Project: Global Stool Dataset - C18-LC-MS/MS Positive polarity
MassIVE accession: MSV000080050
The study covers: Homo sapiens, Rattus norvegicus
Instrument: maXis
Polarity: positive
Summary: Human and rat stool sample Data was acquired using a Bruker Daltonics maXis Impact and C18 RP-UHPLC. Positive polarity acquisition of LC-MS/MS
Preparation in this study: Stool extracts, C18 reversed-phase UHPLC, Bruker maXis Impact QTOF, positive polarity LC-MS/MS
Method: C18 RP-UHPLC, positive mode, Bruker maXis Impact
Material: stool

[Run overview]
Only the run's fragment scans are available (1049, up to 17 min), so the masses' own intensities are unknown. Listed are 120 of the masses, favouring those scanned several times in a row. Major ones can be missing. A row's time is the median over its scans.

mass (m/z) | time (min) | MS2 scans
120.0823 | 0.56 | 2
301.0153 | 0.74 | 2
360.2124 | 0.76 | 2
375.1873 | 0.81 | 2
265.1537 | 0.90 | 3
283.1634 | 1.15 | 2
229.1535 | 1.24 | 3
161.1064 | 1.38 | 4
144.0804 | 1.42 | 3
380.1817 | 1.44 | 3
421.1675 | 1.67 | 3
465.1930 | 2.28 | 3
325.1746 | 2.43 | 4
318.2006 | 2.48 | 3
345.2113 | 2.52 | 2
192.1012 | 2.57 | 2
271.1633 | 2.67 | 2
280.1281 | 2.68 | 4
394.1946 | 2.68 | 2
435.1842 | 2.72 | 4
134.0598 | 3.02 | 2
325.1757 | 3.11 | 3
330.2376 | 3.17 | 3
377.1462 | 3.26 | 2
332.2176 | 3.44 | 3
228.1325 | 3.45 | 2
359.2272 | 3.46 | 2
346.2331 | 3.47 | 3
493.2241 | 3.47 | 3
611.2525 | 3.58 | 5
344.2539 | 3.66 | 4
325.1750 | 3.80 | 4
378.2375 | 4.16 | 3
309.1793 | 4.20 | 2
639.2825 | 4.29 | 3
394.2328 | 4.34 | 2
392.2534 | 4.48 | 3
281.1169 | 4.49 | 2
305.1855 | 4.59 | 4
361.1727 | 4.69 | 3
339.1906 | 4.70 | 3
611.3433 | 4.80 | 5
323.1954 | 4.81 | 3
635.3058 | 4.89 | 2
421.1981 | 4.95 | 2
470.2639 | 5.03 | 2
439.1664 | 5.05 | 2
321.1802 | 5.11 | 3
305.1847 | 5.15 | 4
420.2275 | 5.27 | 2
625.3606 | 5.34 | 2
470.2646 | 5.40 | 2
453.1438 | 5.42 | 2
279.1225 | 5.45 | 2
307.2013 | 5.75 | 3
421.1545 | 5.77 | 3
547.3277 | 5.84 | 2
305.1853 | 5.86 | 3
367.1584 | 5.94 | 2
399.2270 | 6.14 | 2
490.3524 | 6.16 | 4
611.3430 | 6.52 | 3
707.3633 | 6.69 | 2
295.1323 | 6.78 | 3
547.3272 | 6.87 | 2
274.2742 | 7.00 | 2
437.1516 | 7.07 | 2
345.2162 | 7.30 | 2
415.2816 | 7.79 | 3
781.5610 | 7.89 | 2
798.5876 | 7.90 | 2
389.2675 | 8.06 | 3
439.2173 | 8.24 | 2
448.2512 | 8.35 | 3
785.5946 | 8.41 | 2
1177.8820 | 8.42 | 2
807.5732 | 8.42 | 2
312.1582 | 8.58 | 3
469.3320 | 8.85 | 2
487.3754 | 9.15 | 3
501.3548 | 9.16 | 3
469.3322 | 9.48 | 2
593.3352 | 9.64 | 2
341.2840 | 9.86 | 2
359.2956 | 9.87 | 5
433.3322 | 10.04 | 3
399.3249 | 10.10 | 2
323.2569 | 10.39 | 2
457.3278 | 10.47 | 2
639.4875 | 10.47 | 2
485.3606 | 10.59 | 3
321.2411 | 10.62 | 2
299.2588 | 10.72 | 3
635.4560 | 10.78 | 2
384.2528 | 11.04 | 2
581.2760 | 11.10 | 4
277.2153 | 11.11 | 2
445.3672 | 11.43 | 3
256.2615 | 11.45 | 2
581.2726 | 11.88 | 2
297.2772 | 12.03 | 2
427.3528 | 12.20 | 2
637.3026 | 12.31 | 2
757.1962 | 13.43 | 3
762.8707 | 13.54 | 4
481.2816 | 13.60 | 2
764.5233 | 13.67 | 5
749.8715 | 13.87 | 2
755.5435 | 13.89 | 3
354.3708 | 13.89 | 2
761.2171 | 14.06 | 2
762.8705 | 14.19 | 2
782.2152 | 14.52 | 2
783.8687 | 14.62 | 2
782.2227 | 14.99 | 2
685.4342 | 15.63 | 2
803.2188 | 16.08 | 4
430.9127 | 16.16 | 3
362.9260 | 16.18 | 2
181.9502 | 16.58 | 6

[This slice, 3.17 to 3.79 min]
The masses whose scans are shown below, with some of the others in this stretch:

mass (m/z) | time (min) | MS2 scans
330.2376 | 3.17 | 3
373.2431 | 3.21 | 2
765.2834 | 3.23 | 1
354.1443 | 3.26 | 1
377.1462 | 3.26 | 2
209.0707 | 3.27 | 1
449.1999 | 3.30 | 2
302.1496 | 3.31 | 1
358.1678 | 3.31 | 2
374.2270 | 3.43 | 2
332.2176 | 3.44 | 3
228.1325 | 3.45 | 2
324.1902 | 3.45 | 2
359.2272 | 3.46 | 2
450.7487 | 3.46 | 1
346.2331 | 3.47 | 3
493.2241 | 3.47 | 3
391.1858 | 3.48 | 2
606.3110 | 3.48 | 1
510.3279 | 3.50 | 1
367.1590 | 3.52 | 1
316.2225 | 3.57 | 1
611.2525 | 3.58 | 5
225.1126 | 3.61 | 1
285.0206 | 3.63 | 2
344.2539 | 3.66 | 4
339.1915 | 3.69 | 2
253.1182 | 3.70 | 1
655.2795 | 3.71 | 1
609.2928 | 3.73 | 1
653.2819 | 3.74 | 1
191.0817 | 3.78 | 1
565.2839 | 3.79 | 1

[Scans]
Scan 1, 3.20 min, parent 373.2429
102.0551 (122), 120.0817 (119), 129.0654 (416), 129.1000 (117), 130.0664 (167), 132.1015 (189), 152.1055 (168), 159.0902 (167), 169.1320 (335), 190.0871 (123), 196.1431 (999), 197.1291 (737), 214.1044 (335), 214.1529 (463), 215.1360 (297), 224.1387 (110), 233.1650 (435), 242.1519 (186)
Ion C17H33N4O5+, likely [M+H]+ of C17H32N4O5; structure open. A better scan would help confirm this. (p = 0.81).
Peaks:
  102.0551 C4H8NO2+
  120.0817 C8H10N+
  129.0654 C5H9N2O2+
  132.1015 C6H14NO2+
  159.0902 C10H11N2+
  190.0871 C11H12NO2+
  196.1431 C10H18N3O+ (loss of C7H15NO4)
  197.1291 C10H17N2O2+ (loss of C7H16N2O3)
  214.1044 C8H14N4O3+•
  224.1387 C11H18N3O2+ (loss of C6H15NO3)
  233.1650 C14H21N2O+

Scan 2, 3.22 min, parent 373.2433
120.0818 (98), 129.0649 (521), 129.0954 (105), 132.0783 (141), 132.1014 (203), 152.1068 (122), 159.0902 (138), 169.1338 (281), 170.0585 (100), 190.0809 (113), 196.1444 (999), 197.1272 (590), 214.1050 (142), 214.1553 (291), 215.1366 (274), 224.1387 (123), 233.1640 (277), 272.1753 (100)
Ion C17H33N4O5+, likely [M+H]+ of C17H32N4O5; structure open. (p = 0.81).
Peaks:
  120.0818 C8H10N+
  129.0649 C5H9N2O2+
  132.1014 C6H14NO2+
  152.1068 C9H14NO+
  159.0902 C10H11N2+
  169.1338 C9H17N2O+
  190.0809 C6H12N3O4+ (loss of C11H21NO)
  196.1444 C10H18N3O+ (loss of C7H15NO4)
  197.1272 C10H17N2O2+ (loss of C7H16N2O3)
  214.1050 C8H14N4O3+•
  214.1553 C10H20N3O2+ (loss of C7H13NO3)
  224.1387 C11H18N3O2+ (loss of C6H15NO3)
  233.1640 C14H21N2O+
  272.1753 C16H22N3O+

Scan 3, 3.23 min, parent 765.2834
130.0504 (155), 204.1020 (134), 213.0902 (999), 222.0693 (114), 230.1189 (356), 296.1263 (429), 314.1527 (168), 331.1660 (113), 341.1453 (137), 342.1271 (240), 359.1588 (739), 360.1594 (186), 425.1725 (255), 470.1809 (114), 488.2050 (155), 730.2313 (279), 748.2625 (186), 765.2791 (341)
[M+H]+ of C34H44N4O16; a weak lead is NCc1cc(COc2ccc(CCNC(=O)CCC(NC(=O)CCC(NC(=O)C(O)CC(C(=O)O)C(CCC(=O)O)C(=O)O)C(=O)O)C(=O)O)cc2)co1 or something close to it. (p = 0.51).
Chance of each structure for C34H44N4O16 [M+H]+:
  NCc1cc(COc2ccc(CCNC(=O)CCC(NC(=O)CCC(NC(=O)C(O)CC(C(=O)O)C(CCC(=O)O)C(=O)O)C(=O)O)C(=O)O)cc2)co1 (12%)
  other (88%)
Peaks:
  130.0504 C5H8NO3+
  204.1020 C12H14NO2+
  213.0902 C14H13O2+
  230.1189 C14H16NO2+
  314.1527 C22H20NO+
  331.1660 C18H23N2O4+
  359.1588 C19H23N2O5+
  765.2791 C34H45N4O16+ precursor

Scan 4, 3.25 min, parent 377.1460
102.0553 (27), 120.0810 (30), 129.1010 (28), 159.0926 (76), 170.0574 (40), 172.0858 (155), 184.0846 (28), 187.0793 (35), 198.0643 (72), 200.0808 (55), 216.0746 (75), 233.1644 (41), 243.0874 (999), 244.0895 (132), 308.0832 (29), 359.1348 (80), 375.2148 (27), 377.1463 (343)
[M+H]+ of C17H20N4O6: Riboflavin, Cc1cc2nc3c(=O)[nH]c(=O)nc-3n(CC(O)C(O)C(O)CO)c2cc1C. (p = 0.90). Class: Pteridines and derivatives.
Chance of each structure for C17H20N4O6 [M+H]+:
  Riboflavin, Cc1cc2nc3c(=O)[nH]c(=O)nc-3n(CC(O)C(O)C(O)CO)c2cc1C (90%)
  other (10%)
Peaks:
  159.0926 C10H11N2+
  172.0858 C10H10N3+
  200.0808 C11H10N3O+ (loss of C6H11NO5)
  233.1644 C14H21N2O+ (loss of C3N2O5)
  359.1348 C17H19N4O5+ (loss of H2O)
  377.1463 C17H21N4O6+ precursor

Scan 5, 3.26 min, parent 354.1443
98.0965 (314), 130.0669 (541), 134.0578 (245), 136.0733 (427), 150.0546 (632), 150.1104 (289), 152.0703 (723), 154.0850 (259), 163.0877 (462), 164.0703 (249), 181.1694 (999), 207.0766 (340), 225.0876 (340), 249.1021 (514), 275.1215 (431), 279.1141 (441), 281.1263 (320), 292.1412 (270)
Ion C19H20N3O4+, likely [M+H]+ of C19H19N3O4; structure open. A better scan would help confirm this. (p = 0.82).
Chance of each structure for C19H19N3O4 [M+H]+:
  Cc1ncc(CO)c(C2NC(C(=O)O)Cc3c2[nH]c2ccccc32)c1O (37%)
  Cc1ncc(CO)c(C=NC(Cc2c[nH]c3ccccc23)C(=O)O)c1O (7%)
  O=C(O)C1=CC(=CC=NC(Cc2c[nH]c3ccccc23)C(=O)O)CCN1 (3%)
  other (53%)
Peaks:
  98.0965 C6H12N+
  150.0546 C8H8NO2+
  152.0703 C8H10NO2+
  154.0850 C8H12NO2+
  164.0703 C9H10NO2+ (loss of C10H10N2O2)
  207.0766 C10H11N2O3+ (loss of C9H9NO)
  225.0876 C10H13N2O4+ (loss of C9H7N)
  249.1021 C16H13N2O+ (loss of C3H7NO3)
  279.1141 C17H15N2O2+ (loss of C2H5NO2)
  281.1263 C17H17N2O2+ (loss of C2H3NO2)

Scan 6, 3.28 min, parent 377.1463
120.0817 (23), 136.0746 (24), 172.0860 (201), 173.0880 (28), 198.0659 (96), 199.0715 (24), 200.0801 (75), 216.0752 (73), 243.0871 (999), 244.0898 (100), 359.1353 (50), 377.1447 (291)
Tentative: Riboflavin (C17H20N4O6, [M+H]+), Cc1cc2nc3c(=O)[nH]c(=O)nc-3n(CC(O)C(O)C(O)CO)c2cc1C, or a close isomer.
Peaks:
  172.0860 C10H10N3+
  198.0659 C11H8N3O+ (loss of C6H13NO5)
  200.0801 C11H10N3O+ (loss of C6H11NO5)
  359.1353 C17H19N4O5+ (loss of H2O)
  377.1447 C17H21N4O6+ precursor

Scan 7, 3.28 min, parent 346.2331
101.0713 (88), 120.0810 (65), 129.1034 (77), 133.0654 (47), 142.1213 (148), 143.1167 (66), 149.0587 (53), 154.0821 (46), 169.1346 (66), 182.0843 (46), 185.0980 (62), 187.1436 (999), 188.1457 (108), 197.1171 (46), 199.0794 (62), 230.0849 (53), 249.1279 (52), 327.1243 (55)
Ion C16H32N3O5+, likely [M+H]+ of C16H31N3O5; structure open. A better scan would help confirm this. (p = 0.91).
Chance of each structure for C16H31N3O5 [M+H]+:
  Thr-Ile-Leu, CCC(C)C(NC(=O)C(N)C(C)O)C(=O)NC(CC(C)C)C(=O)O (9%)
  Thr-Ile-Ile, CCC(C)C(NC(=O)C(NC(=O)C(N)C(C)O)C(C)CC)C(=O)O (7%)
  Thr-Leu-Ile, CCC(C)C(NC(=O)C(CC(C)C)NC(=O)C(N)C(C)O)C(=O)O (5%)
  Thr-Leu-Leu, CC(C)CC(NC(=O)C(CC(C)C)NC(=O)C(N)C(C)O)C(=O)O (4%)
  other (75%)
Peaks:
  101.0713 C4H9N2O+
  120.0810 C8H10N+
  133.0654 C9H9O+
  142.1213 C8H16NO+
  143.1167 C7H15N2O+
  149.0587 C9H9O2+
  154.0821 C3H12N3O4+ (loss of C13H20O)
  187.1436 C9H19N2O2+ (loss of C7H13NO3)
  197.1171 C11H17O3+ (loss of C5H15N3O2)

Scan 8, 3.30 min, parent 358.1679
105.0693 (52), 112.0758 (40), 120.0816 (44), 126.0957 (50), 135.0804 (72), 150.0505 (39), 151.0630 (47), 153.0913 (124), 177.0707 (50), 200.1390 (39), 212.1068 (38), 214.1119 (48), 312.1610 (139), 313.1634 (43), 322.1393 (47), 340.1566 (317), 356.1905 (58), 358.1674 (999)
Ion formula probably C18H21FN5O2+. (p = 0.61).
Peaks:
  105.0693 C8H9+
  112.0758 C6H10NO+
  153.0913 C9H13O2+
  214.1119 C10H15FN2O2+•
  312.1610 C17H19FN5+ (loss of CH2O2)
  340.1566 C18H19FN5O+ (loss of H2O)
  358.1674 C18H21FN5O2+ precursor

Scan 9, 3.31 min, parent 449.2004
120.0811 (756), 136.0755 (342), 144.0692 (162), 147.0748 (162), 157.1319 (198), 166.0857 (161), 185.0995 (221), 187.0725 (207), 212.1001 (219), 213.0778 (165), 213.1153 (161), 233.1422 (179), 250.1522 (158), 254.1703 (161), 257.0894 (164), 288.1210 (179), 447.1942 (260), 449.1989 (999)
Fragments with one fitting formula: 120.0811 C8H10N+. Commonly read as 120.0811 (phenylalanine immonium), though other structures fit. No confident formula. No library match.

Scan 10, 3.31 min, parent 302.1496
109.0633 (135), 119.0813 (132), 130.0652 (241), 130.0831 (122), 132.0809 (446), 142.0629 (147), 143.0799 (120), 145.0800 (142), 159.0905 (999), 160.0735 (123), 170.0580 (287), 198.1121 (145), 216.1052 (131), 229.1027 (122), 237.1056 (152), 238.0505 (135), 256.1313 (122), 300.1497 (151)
Ion C16H20N3O3+, likely [M+H]+ of C16H19N3O3; structure open. Some main peaks are unassigned, so the spectrum may be mixed.

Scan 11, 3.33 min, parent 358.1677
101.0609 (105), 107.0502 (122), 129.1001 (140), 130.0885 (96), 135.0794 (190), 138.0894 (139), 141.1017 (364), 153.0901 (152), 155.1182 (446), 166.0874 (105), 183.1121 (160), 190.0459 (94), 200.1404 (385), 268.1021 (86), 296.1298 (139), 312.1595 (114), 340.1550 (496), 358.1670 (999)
Ion formula probably C18H21FN5O2+. A better scan would help confirm this. (p = 0.75).
Peaks:
  135.0794 C9H11O+
  138.0894 C6H10N4+•
  141.1017 C7H13N2O+
  153.0901 C9H13O2+
  155.1182 C8H15N2O+
  183.1121 C9H15N2O2+ (loss of C9H6FN3)
  268.1021 C16H13FN2O+•
  296.1298 C16H15FN5+ (loss of C2H6O2)
  312.1595 C17H19FN5+ (loss of CH2O2)
  340.1550 C18H19FN5O+ (loss of H2O)
  358.1670 C18H21FN5O2+ precursor

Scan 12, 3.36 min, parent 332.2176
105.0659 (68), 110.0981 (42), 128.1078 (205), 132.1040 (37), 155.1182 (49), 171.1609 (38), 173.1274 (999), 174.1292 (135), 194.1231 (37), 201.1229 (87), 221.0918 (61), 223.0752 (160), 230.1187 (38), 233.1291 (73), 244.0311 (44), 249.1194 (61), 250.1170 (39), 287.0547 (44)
Ion C15H30N3O5+, likely [M+H]+ of C15H29N3O5; structure open. (p = 0.77).
Chance of each structure for C15H29N3O5 [M+H]+:
  Ser-Leu-Leu, CC(C)CC(NC(=O)C(CC(C)C)NC(=O)C(N)CO)C(=O)O (15%)
  Ser-Ile-Ile, CCC(C)C(NC(=O)C(NC(=O)C(N)CO)C(C)CC)C(=O)O (14%)
  Thr-Val-Leu, CC(C)CC(NC(=O)C(NC(=O)C(N)C(C)O)C(C)C)C(=O)O (12%)
  Ser-Ile-Leu, CCC(C)C(NC(=O)C(N)CO)C(=O)NC(CC(C)C)C(=O)O (7%)
  Ser-Leu-Ile, CCC(C)C(NC(=O)C(CC(C)C)NC(=O)C(N)CO)C(=O)O (6%)
  other (46%)
Peaks:
  105.0659 C3H9N2O2+
  128.1078 C7H14NO+
  155.1182 C8H15N2O+ (loss of C7H15NO4)
  173.1274 C8H17N2O2+ (loss of C7H13NO3)
  201.1229 C9H17N2O3+ (loss of C6H13NO2)
  233.1291 C13H17N2O2+

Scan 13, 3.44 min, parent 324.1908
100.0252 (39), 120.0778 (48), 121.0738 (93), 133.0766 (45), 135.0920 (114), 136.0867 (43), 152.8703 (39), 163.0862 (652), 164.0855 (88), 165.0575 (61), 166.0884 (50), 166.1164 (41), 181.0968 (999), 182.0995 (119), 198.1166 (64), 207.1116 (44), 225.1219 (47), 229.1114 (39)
Candidate ion formulas, none certain: C16H26N3O4+, score 0.28. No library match.

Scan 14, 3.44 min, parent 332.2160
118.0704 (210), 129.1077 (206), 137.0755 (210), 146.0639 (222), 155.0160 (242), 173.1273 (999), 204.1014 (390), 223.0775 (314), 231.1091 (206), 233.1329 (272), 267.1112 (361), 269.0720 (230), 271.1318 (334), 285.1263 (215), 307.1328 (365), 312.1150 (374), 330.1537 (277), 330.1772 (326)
Ion formula probably C15H30N3O5+. A better scan would help confirm this. Some main peaks are unassigned, so the spectrum may be mixed.

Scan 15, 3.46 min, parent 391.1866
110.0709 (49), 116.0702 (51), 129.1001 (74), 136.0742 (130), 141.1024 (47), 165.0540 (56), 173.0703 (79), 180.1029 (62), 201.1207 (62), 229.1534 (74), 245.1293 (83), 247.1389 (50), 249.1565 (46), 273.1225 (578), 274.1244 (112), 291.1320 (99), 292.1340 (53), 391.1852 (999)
Precursor loses C6H10O4 to 245.1293. Fragments with one fitting formula: 116.0702 C5H10NO2+. No confident formula. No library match.

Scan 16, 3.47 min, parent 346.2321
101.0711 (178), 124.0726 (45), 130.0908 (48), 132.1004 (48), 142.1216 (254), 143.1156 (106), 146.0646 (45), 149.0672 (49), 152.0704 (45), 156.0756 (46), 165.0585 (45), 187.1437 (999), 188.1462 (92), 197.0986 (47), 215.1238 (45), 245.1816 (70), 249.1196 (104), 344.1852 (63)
Ion C16H32N3O5+, likely [M+H]+ of C16H31N3O5; structure open. A better scan would help confirm this. (p = 0.84).
Chance of each structure for C16H31N3O5 [M+H]+:
  Thr-Ile-Leu, CCC(C)C(NC(=O)C(N)C(C)O)C(=O)NC(CC(C)C)C(=O)O (8%)
  Thr-Ile-Ile, CCC(C)C(NC(=O)C(NC(=O)C(N)C(C)O)C(C)CC)C(=O)O (6%)
  Thr-Leu-Ile, CCC(C)C(NC(=O)C(CC(C)C)NC(=O)C(N)C(C)O)C(=O)O (4%)
  Thr-Leu-Leu, CC(C)CC(NC(=O)C(CC(C)C)NC(=O)C(N)C(C)O)C(=O)O (4%)
  other (78%)
Peaks:
  101.0711 C4H9N2O+
  142.1216 C8H16NO+
  152.0704 C8H10NO2+
  156.0756 C6H10N3O2+ (loss of C10H22O3)
  187.1437 C9H19N2O2+ (loss of C7H13NO3)

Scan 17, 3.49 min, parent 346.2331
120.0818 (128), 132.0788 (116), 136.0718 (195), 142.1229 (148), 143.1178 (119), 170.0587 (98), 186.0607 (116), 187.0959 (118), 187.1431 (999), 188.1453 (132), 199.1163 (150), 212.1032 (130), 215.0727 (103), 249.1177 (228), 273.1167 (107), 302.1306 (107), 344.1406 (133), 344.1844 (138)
Ion C16H32N3O5+, likely [M+H]+ of C16H31N3O5; structure open. (p = 0.92). Class: Polypeptides. A better scan would help confirm this.
Chance of each structure for C16H31N3O5 [M+H]+:
  Thr-Ile-Leu, CCC(C)C(NC(=O)C(N)C(C)O)C(=O)NC(CC(C)C)C(=O)O (9%)
  Thr-Ile-Ile, CCC(C)C(NC(=O)C(NC(=O)C(N)C(C)O)C(C)CC)C(=O)O (7%)
  Thr-Leu-Ile, CCC(C)C(NC(=O)C(CC(C)C)NC(=O)C(N)C(C)O)C(=O)O (5%)
  Thr-Leu-Leu, CC(C)CC(NC(=O)C(CC(C)C)NC(=O)C(N)C(C)O)C(=O)O (4%)
  other (75%)
Peaks:
  136.0718 C3H10N3O3+
  142.1229 C8H16NO+
  143.1178 C7H15N2O+
  170.0587 C11H8NO+
  187.0959 C9H15O4+ (loss of C7H17N3O)
  187.1431 C9H19N2O2+ (loss of C7H13NO3)
  212.1032 C11H16O4+•

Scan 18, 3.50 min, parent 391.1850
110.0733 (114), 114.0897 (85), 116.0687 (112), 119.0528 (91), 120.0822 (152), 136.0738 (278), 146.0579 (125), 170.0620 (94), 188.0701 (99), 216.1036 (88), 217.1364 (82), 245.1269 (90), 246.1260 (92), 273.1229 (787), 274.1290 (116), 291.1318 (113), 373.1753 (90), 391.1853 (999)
Precursor loses H2O to 373.1753, C6H10O4 to 245.1269. No confident formula. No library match.

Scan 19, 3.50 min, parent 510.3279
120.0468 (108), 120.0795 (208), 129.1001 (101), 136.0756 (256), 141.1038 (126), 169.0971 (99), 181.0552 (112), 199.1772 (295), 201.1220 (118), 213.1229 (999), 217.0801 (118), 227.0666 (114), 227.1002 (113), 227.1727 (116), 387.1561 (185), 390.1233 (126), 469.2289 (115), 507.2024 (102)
Ion C25H44N5O6+, likely [M+H]+ of C25H43N5O6; structure open. (p = 0.90). Class: Polypeptides. A better scan would help confirm this.
Chance of each structure for C25H43N5O6 [M+H]+:
  CC(C)C(NC(=O)C1CCCN1)C(=O)NC(C(=O)NC(C(=O)N1CCCC1C(=O)O)C(C)C)C(C)C (in silico) (13%)
  CC(C)C(N)C(=O)NC(C(=O)N1CCCC1C(=O)NC(C(=O)N1CCCC1C(=O)O)C(C)C)C(C)C (6%)
  CC(C)C(N)C(=O)NC(C(=O)NC(C(=O)N1CCCC1C(=O)N1CCCC1C(=O)O)C(C)C)C(C)C (6%)
  other (75%)
Peaks:
  120.0795 C8H10N+
  136.0756 C8H10NO+
  169.0971 C8H13N2O2+
  213.1229 C10H17N2O3+
  227.0666 C9H11N2O5+
  227.1002 C8H13N5O3+•

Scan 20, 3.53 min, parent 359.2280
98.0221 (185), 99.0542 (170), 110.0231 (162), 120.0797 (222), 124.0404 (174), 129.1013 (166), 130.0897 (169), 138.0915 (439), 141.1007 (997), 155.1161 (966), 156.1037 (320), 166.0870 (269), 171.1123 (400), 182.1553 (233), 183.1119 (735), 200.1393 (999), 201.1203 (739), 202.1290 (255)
[M+H]+ of C16H30N4O5; a weak lead is Asn-Ile-Leu, CCC(C)C(NC(=O)C(N)CC(N)=O)C(=O)NC(CC(C)C)C(=O)O or something close to it. (p = 0.51). Class: Polypeptides.
Peaks:
  99.0542 C4H7N2O+
  110.0231 C5H4NO2+
  120.0797 C8H10N+
  129.1013 C6H13N2O+
  138.0915 C8H12NO+
  166.0870 C9H12NO2+ (loss of C7H19N3O3)
  171.1123 C8H15N2O2+ (loss of C8H16N2O3)
  183.1119 C9H15N2O2+ (loss of C7H16N2O3)
  200.1393 C9H18N3O2+ (loss of C7H13NO3)

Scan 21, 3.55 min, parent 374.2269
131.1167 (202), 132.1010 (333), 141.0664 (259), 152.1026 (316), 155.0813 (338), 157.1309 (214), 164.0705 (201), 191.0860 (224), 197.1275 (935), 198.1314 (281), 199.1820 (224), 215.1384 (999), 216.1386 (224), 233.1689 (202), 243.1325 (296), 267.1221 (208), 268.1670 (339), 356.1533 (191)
Ion formula probably C17H32N3O6+. A better scan would help confirm this. (p = 0.75).
Chance of each structure for C17H31N3O6 [M+H]+:
  Glu-Leu-Leu, CC(C)CC(NC(=O)C(CC(C)C)NC(=O)C(N)CCC(=O)O)C(=O)O (7%)
  Glu-Leu-Ile, CCC(C)C(NC(=O)C(CC(C)C)NC(=O)C(N)CCC(=O)O)C(=O)O (5%)
  CC(C)CC(NC(=O)C(CC(C)C)NC(=O)CCC(N)C(=O)O)C(=O)O (5%)
  Glu-Ile-Leu, CCC(C)C(NC(=O)C(N)CCC(=O)O)C(=O)NC(CC(C)C)C(=O)O (4%)
  other (79%)
Peaks:
  131.1167 C6H15N2O+
  132.1010 C6H14NO2+
  141.0664 C6H9N2O2+
  152.1026 C4H14N3O3+
  155.0813 C7H11N2O2+
  164.0705 C9H10NO2+
  191.0860 C15H11+
  197.1275 C10H17N2O2+ (loss of C7H15NO4)
  215.1384 C10H19N2O3+ (loss of C7H13NO3)
  216.1386 C14H18NO+
  243.1325 C11H19N2O4+ (loss of C6H13NO2)
  267.1221 C14H19O5+

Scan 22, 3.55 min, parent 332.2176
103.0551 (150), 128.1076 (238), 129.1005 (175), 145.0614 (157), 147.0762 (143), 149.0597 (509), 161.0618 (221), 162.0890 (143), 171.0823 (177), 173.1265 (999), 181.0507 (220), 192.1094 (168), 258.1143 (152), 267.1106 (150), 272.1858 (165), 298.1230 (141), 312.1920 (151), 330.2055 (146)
Composition C15H30N3O5+; not identified further. A better scan would help confirm this. Some main peaks are unassigned, so the spectrum may be mixed.

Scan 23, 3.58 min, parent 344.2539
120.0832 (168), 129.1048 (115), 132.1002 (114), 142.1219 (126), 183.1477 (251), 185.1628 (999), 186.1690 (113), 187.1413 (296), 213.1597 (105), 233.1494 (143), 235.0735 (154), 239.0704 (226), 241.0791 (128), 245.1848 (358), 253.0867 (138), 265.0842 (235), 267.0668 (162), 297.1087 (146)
Ion formula probably C17H34N3O4+. Some main peaks are unassigned, so the spectrum may be mixed.

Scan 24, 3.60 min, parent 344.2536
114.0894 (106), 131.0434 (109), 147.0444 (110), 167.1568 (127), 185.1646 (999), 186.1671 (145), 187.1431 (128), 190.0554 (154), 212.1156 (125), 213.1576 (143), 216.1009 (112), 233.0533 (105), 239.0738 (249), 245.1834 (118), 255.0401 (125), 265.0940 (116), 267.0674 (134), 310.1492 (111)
Ion formula probably C17H34N3O4+. A better scan would help confirm this. Some main peaks are unassigned, so the spectrum may be mixed.

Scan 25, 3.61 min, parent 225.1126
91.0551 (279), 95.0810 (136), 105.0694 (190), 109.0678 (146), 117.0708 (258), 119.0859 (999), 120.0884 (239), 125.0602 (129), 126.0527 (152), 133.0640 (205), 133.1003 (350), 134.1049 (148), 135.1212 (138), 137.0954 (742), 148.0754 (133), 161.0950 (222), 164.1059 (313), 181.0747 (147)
Composition C12H17O4+; not identified further. A better scan would help confirm this. (p = 0.97).
Peaks:
  91.0551 C7H7+ (loss of C5H10O4)
  105.0694 C8H9+ (loss of C4H8O4)
  117.0708 C9H9+ (loss of C3H8O4)
  119.0859 C9H11+ (loss of C3H6O4)
  125.0602 C7H9O2+ (loss of C5H8O2)
  133.0640 C9H9O+ (loss of C3H8O3)
  133.1003 C10H13+ (loss of C2H4O4)
  137.0954 C9H13O+ (loss of C3H4O3)
  161.0950 C11H13O+ (loss of CH2O2 + H2O)

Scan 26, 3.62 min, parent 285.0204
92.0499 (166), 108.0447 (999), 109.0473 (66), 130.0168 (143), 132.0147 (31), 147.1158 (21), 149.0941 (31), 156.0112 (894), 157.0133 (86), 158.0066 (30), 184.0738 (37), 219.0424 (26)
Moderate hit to Sulfachloropyridazine, Nc1ccc(S(=O)(=O)Nc2ccc(Cl)nn2)cc1; C10H9ClN4O2S as [M+H]+. The formula is firmer than the structure. Could also be Sulfaclozine (Nc1ccc(S(=O)(=O)Nc2cncc(Cl)n2)cc1). Class: Benzenoids > Benzene and substituted derivatives.
Peaks:
  92.0499 C6H6N+ (loss of C4H4ClN3O2S)
  108.0447 C6H6NO+ (loss of C4H4ClN3OS)
  130.0168 C4H5ClN3+ (loss of C6H5NO2S)
  156.0112 C6H6NO2S+ (loss of C4H4ClN3)

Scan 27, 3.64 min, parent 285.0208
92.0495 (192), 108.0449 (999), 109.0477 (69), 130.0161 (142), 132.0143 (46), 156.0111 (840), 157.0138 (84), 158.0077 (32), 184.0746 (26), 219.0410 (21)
[M+H]+ of C10H9ClN4O2S: Sulfachloropyridazine, Nc1ccc(S(=O)(=O)Nc2ccc(Cl)nn2)cc1. (p = 0.90).
Chance of each structure for C10H9ClN4O2S [M+H]+:
  Sulfachloropyridazine, Nc1ccc(S(=O)(=O)Nc2ccc(Cl)nn2)cc1 (90%)
  Sulfaclozine, Nc1ccc(S(=O)(=O)Nc2cncc(Cl)n2)cc1 (4%)
  other (6%)
Peaks:
  92.0495 C6H6N+ (*c1ccc(N)cc1)
  108.0449 C6H6NO+ (loss of C4H4ClN3OS)
  130.0161 C4H5ClN3+ (*Nc1ccc(Cl)nn1)
  156.0111 C6H6NO2S+ (*S(=O)(=O)c1ccc(N)cc1)

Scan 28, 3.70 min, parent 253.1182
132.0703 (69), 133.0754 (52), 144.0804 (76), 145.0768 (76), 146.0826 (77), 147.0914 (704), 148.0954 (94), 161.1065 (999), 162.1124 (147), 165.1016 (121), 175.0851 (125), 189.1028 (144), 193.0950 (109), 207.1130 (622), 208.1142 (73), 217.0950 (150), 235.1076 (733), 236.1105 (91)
Ion C12H17N2O4+, likely [M+H]+ of C12H16N2O4; structure open. (p = 0.99). Class: Diazines.
Chance of each structure for C12H16N2O4 [M+H]+:
  3-ethyl-2,5-pyrazinedipropanoic acid, CCc1nc(CCC(=O)O)cnc1CCC(=O)O (43%)
  Cc1nc(CCC(=O)O)c(C)nc1CCC(=O)O (11%)
  O=C(O)CCCc1cnc(CCCC(=O)O)cn1 (in silico) (3%)
  other (43%)
Peaks:
  133.0754 C8H9N2+ (loss of C4H8O4)
  144.0804 C10H10N+ (loss of C2H7NO4)
  145.0768 C9H9N2+ (loss of C3H8O4)
  147.0914 C9H11N2+ (loss of C3H6O4)
  161.1065 C10H13N2+ (loss of C2H4O4)
  165.1016 C9H13N2O+ (loss of C3H4O3)
  175.0851 C10H11N2O+ (loss of C2H6O3)
  189.1028 C11H13N2O+ (loss of CH2O2 + H2O)
  207.1130 C11H15N2O2+ (loss of CH2O2)
  235.1076 C12H15N2O3+ (loss of H2O)

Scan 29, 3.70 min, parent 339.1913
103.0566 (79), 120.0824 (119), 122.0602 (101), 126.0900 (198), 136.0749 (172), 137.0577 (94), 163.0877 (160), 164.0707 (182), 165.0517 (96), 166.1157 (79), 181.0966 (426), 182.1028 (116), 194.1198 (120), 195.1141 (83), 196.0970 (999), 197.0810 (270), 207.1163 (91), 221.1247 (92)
Candidate ion formulas, none certain: C17H27N2O5+, score 0.25. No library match.

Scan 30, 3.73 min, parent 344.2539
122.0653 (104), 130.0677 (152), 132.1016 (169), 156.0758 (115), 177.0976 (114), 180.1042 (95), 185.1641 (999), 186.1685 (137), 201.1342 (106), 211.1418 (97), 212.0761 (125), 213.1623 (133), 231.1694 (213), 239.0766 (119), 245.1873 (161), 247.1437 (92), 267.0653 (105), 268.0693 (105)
Ion formula probably C17H34N3O4+. (p = 0.59).
Chance of each structure for C17H33N3O4 [M+H]+:
  Val-Ile-Leu, CCC(C)C(NC(=O)C(N)C(C)C)C(=O)NC(CC(C)C)C(=O)O (5%)
  Ile-Val-Leu, CCC(C)C(N)C(=O)NC(C(=O)NC(CC(C)C)C(=O)O)C(C)C (4%)
  Val-Ile-Ile, CCC(C)C(NC(=O)C(NC(=O)C(N)C(C)C)C(C)CC)C(=O)O (4%)
  other (87%)
Peaks:
  132.1016 C6H14NO2+
  156.0758 C6H10N3O2+ (loss of C11H24O2)
  185.1641 C10H21N2O+ (loss of C7H13NO3)
  213.1623 C16H21+
  231.1694 C11H23N2O3+ (loss of C6H11NO)
  245.1873 C12H25N2O3+ (loss of C5H9NO)

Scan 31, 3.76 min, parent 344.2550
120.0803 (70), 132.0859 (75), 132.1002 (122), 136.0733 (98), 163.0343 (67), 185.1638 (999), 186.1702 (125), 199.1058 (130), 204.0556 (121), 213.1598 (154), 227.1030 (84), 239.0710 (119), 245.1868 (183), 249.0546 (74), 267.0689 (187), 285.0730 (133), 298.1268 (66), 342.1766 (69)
Ion formula probably C17H34N3O4+. (p = 0.80).
Chance of each structure for C17H33N3O4 [M+H]+:
  Val-Ile-Ile, CCC(C)C(NC(=O)C(NC(=O)C(N)C(C)C)C(C)CC)C(=O)O (14%)
  Val-Ile-Leu, CCC(C)C(NC(=O)C(N)C(C)C)C(=O)NC(CC(C)C)C(=O)O (9%)
  Val-Leu-Ile, CCC(C)C(NC(=O)C(CC(C)C)NC(=O)C(N)C(C)C)C(=O)O (6%)
  other (71%)
Peaks:
  120.0803 C8H10N+
  185.1638 C10H21N2O+ (loss of C7H13NO3)
  213.1598 C11H21N2O2+ (loss of C6H13NO2)
  245.1868 C12H25N2O3+ (loss of C5H9NO)

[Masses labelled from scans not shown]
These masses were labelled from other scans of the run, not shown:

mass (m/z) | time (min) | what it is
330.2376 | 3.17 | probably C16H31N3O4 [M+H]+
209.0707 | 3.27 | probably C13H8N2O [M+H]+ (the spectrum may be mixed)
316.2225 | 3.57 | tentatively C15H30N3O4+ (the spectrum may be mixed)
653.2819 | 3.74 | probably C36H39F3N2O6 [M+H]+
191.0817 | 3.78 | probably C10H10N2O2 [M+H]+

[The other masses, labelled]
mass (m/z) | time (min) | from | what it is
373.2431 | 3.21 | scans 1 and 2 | probably C17H32N4O5 [M+H]+
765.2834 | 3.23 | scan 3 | tentatively NCc1cc(COc2ccc(CCNC(=O)CCC(NC(=O)CCC(NC(=O)C(O)CC(C(=O)O)C(CCC(=O)O)C(=O)O)C(=O)O)C(=O)O)cc2)co1 or an isomer, C34H44N4O16 [M+H]+
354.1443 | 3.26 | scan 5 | probably C19H19N3O4 [M+H]+
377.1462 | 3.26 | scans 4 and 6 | Riboflavin, C17H20N4O6 [M+H]+
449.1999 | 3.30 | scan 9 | unlabelled
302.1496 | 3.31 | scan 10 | probably C16H19N3O3 [M+H]+ (the spectrum may be mixed)
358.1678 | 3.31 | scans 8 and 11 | tentatively C18H21FN5O2+
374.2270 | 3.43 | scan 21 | tentatively C17H32N3O6+
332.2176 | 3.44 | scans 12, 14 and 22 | probably C15H29N3O5 [M+H]+
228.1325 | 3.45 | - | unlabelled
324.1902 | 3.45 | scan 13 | unlabelled
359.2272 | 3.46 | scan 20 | tentatively Asn-Ile-Leu or an isomer, C16H30N4O5 [M+H]+
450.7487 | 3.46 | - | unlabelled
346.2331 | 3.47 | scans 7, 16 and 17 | probably C16H31N3O5 [M+H]+
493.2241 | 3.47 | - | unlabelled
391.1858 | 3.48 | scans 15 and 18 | unlabelled
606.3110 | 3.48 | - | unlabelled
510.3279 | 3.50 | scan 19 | probably C25H43N5O6 [M+H]+
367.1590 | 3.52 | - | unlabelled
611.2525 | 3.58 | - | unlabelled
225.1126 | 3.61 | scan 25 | probably C12H17O4+
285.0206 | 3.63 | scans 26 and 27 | Sulfachloropyridazine, C10H9ClN4O2S [M+H]+, often an added standard
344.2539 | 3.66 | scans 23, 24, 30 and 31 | tentatively C17H34N3O4+ (the spectrum may be mixed)
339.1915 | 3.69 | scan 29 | unlabelled
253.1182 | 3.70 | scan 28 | probably C12H16N2O4 [M+H]+
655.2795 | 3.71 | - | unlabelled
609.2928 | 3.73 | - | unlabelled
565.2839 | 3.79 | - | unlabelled